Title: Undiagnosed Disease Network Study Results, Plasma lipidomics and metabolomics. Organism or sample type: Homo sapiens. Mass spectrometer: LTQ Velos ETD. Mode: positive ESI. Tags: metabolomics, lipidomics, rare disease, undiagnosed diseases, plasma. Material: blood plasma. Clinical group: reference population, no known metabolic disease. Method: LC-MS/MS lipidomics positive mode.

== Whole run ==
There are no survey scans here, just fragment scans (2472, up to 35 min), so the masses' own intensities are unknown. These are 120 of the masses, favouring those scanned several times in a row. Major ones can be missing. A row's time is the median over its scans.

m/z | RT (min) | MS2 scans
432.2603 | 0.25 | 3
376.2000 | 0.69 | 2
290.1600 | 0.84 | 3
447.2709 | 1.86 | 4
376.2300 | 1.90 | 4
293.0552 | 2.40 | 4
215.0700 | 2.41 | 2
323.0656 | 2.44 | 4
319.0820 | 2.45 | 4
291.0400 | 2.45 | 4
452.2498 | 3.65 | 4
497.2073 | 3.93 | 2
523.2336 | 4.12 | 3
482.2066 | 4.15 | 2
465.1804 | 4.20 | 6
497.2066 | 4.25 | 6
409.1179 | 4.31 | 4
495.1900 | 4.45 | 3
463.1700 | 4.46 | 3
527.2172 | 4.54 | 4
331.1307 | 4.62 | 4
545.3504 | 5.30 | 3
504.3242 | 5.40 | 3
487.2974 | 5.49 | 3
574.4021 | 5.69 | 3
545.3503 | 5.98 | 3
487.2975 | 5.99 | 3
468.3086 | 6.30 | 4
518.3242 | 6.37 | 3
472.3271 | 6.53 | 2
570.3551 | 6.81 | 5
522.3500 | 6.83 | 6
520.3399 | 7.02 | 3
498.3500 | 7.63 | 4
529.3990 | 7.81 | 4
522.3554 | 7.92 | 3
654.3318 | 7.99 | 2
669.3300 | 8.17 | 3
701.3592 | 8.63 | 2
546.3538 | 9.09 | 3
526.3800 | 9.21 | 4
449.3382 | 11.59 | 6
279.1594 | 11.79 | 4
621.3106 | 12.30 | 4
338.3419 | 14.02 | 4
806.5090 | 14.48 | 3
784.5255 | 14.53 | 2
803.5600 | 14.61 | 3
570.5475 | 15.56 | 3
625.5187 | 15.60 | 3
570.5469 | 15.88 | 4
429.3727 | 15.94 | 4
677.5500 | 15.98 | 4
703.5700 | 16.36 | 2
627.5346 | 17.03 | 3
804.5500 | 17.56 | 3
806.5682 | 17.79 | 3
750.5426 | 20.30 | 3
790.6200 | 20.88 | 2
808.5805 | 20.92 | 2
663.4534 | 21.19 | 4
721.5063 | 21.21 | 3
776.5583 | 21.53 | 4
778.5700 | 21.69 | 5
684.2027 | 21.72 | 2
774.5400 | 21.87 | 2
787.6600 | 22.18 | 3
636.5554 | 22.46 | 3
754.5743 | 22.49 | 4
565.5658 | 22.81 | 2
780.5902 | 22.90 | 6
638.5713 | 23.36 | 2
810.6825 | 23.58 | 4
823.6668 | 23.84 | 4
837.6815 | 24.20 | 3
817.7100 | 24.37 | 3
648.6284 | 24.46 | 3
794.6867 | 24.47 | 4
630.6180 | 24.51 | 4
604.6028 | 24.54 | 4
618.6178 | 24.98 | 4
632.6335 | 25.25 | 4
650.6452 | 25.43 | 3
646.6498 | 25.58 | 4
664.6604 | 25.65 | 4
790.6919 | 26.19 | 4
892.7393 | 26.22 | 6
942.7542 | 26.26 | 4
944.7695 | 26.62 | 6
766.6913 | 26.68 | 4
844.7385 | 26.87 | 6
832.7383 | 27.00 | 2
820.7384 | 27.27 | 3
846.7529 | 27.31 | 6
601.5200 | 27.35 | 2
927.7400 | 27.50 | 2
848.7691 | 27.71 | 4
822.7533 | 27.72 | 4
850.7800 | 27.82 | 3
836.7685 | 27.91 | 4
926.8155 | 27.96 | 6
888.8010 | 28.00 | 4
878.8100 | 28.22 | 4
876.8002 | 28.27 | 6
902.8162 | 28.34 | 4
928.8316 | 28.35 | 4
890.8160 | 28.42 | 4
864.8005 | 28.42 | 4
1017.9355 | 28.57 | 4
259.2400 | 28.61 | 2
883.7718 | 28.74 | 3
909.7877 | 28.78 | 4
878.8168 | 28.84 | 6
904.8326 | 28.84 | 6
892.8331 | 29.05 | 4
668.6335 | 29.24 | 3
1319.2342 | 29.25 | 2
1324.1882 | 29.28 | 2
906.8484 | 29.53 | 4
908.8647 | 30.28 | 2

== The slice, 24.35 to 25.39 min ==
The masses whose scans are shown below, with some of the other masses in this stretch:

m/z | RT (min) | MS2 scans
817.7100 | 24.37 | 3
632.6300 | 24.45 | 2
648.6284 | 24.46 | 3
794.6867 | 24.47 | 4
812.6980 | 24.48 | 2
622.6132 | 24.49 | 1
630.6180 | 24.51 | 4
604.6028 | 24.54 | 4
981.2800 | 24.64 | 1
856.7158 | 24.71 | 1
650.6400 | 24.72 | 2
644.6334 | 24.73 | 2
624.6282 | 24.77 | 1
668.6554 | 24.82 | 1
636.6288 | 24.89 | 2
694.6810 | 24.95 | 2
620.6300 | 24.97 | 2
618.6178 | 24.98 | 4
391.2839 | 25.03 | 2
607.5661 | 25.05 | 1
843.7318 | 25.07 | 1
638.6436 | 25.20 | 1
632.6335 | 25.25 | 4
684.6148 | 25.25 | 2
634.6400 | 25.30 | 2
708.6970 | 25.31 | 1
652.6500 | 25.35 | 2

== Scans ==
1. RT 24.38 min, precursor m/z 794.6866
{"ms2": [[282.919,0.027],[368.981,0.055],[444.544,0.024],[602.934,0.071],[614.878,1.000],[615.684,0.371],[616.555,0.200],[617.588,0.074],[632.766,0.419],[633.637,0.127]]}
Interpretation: Composition C48H92NO7+; not identified further. This scan alone may not settle the call. Some main peaks are unassigned, so the spectrum may be mixed.

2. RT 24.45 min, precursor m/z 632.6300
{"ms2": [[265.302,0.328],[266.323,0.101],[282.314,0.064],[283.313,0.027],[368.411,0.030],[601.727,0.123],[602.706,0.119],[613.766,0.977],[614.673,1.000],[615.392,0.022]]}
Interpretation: Composition C42H82NO2+; not identified further. This scan alone may not settle the call. Some main peaks are unassigned, so the spectrum may be mixed.

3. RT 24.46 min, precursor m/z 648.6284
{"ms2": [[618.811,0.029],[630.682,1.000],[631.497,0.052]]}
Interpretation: Composition C42H82NO3+; not identified further. This scan alone may not settle the call. Some main peaks are unassigned, so the spectrum may be mixed.

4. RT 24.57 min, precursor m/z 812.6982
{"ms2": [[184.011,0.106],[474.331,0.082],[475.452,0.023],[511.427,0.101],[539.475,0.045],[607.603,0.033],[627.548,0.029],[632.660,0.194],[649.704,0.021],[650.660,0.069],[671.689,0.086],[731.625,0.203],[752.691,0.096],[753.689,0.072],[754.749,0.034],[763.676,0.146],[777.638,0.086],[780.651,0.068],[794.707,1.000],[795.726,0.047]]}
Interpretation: Ion formula probably C48H94NO8+. This scan alone may not settle the call.

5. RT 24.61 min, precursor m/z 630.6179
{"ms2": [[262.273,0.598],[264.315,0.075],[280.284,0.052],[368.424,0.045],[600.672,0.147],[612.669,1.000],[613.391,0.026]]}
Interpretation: Composition C42H80NO2+; not identified further. This scan alone may not settle the call. Some main peaks are unassigned, so the spectrum may be mixed.

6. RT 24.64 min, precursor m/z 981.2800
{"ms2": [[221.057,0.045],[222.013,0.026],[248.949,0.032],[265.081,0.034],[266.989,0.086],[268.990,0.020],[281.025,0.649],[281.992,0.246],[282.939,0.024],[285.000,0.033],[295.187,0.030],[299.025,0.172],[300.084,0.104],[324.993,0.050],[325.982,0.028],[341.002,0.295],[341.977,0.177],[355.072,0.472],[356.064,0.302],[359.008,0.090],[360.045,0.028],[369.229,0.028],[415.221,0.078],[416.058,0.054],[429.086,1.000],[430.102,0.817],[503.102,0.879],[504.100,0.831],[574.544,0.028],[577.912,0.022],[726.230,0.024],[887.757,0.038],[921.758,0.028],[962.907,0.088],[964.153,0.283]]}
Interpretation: C45H51NNaO22+; most likely C45H51NO22 as [M+Na]+. No structure assigned. The selected precursor is its M+1 isotope peak.

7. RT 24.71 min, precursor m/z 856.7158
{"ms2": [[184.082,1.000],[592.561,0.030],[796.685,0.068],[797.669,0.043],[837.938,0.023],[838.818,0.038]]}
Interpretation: Ion formula probably C50H99NO7P+. This scan alone may not settle the call.

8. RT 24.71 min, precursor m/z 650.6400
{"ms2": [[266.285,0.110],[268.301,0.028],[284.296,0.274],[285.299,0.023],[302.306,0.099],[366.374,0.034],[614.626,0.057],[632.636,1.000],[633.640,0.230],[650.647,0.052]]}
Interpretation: Tentatively the lipid Cer 42:1;O2 (C42H83NO3, [M+H]+).
Assigned peaks:
- 266.285 C18H36N+
- 284.296 C18H38NO+
- 302.306 C18H40NO2+
- 614.626 C42H80NO+
- 632.636 C42H82NO2+
- 650.647 C42H84NO3+ precursor

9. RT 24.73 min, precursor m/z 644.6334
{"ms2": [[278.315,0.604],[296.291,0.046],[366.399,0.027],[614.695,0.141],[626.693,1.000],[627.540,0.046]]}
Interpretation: Composition C43H82NO2+; not identified further. This scan alone may not settle the call. Some main peaks are unassigned, so the spectrum may be mixed.

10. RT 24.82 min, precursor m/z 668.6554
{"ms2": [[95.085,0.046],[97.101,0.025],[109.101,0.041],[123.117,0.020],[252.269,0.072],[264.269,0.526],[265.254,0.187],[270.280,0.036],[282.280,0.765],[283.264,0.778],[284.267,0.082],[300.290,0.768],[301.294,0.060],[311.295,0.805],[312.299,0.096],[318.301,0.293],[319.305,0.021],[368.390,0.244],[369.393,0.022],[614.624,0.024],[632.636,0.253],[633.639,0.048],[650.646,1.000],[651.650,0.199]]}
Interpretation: Probably Cer 42:0;O3, C42H85NO4, as [M+H]+.
Assigned peaks:
- 95.085 C7H11+
- 109.101 C8H13+
- 252.269 C17H34N+
- 264.269 C18H34N+
- 265.254 C18H33O+
- 282.280 C18H36NO+
- 283.264 C18H35O2+
- 300.290 C18H38NO2+
- 311.295 C20H39O2+
- 318.301 C18H40NO3+
- 368.390 C24H50NO+
- 632.636 C42H82NO2+
- 650.646 C42H84NO3+

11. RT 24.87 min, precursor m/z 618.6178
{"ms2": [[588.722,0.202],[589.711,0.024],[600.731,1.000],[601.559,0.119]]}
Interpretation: Composition C41H80NO2+; not identified further. This scan alone may not settle the call. Some main peaks are unassigned, so the spectrum may be mixed.

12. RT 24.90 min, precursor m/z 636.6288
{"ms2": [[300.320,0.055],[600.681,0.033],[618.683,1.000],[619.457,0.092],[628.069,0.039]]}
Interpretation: Composition C41H82NO3+; not identified further. This scan alone may not settle the call. Some main peaks are unassigned, so the spectrum may be mixed.

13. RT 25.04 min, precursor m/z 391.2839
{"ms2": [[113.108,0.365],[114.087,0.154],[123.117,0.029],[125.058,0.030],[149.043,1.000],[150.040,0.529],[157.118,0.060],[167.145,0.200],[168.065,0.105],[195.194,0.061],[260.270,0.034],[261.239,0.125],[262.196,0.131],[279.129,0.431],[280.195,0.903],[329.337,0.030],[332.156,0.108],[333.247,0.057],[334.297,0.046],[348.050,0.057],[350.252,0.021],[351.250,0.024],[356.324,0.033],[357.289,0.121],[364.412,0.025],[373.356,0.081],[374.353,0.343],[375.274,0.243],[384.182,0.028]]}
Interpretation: Composition C24H39O4+; not identified further. This scan alone may not settle the call. Some main peaks are unassigned, so the spectrum may be mixed.

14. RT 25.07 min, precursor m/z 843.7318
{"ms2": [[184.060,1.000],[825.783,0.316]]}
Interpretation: Ion formula probably C49H100N2O6P+. This scan alone may not settle the call.

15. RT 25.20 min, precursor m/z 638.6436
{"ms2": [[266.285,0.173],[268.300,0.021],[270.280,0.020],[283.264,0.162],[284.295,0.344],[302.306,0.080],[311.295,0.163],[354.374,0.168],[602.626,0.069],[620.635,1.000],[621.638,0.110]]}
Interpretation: Probably Cer 41:0;O2, C41H83NO3, as [M+H]+.
Assigned peaks:
- 266.285 C18H36N+
- 283.264 C18H35O2+
- 284.295 C18H38NO+
- 302.306 C18H40NO2+
- 311.295 C20H39O2+
- 354.374 C23H48NO+
- 602.626 C41H80NO+
- 620.635 C41H82NO2+

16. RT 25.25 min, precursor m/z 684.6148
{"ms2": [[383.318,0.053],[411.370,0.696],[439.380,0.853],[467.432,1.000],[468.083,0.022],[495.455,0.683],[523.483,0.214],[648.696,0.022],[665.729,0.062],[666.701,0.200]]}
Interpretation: Composition C41H82NO6+; not identified further.
Assigned peaks:
- 383.318 C23H43O4+
- 439.380 C27H51O4+

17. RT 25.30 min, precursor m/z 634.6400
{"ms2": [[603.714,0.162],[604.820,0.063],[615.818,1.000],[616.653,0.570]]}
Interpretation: Composition C42H82NO2+; not identified further. The selected precursor is its M+2 isotope peak.

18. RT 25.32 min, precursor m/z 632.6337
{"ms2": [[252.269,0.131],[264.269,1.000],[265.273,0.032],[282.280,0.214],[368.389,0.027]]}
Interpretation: Lipid: Cer 18:1;O2/24:0 (C42H83NO3, [M+H-H2O]+). Double-bond positions are not determined.
Assigned peaks:
- 252.269 C17H34N+
- 264.269 C18H34N+
- 282.280 C18H36NO+

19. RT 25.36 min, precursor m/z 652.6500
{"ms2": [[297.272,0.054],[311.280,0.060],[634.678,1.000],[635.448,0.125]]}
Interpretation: Ion formula probably C42H84NO3+. The selected precursor is its M+2 isotope peak.

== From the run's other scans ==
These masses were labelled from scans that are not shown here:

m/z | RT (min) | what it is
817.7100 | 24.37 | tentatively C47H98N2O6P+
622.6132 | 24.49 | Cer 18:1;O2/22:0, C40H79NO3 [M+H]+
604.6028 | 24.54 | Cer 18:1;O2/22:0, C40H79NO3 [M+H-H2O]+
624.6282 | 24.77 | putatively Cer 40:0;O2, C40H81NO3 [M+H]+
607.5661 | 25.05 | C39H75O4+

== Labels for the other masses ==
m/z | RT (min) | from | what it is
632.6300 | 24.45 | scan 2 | probably C42H82NO2+ (the spectrum may be mixed)
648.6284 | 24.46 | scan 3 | probably C42H82NO3+ (the spectrum may be mixed)
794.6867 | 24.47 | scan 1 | probably C48H92NO7+ (the spectrum may be mixed)
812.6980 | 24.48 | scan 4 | tentatively C48H94NO8+
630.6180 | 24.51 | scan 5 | probably C42H80NO2+ (the spectrum may be mixed)
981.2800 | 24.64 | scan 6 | perhaps an isotope peak of C45H51NNaO22+
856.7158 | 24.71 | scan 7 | tentatively C50H99NO7P+
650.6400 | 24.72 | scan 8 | tentatively Cer 42:1;O2, C42H83NO3 [M+H]+
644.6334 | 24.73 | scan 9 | probably C43H82NO2+ (the spectrum may be mixed)
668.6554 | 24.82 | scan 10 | likely Cer 42:0;O3, C42H85NO4 [M+H]+
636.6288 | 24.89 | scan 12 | probably C41H82NO3+ (the spectrum may be mixed)
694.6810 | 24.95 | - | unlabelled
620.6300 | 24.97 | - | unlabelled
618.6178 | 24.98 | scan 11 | probably C41H80NO2+ (the spectrum may be mixed)
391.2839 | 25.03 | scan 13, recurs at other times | probably C24H39O4+ (the spectrum may be mixed) (perhaps background, or a peak's tail)
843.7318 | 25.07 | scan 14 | tentatively C49H100N2O6P+
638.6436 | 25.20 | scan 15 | likely Cer 41:0;O2, C41H83NO3 [M+H]+
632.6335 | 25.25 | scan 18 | Cer 18:1;O2/24:0, C42H83NO3 [M+H-H2O]+
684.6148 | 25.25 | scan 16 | C41H82NO6+
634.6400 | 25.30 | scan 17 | perhaps an isotope peak of C42H82NO2+
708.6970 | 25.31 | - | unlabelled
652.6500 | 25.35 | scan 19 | perhaps an isotope peak of C42H84NO3+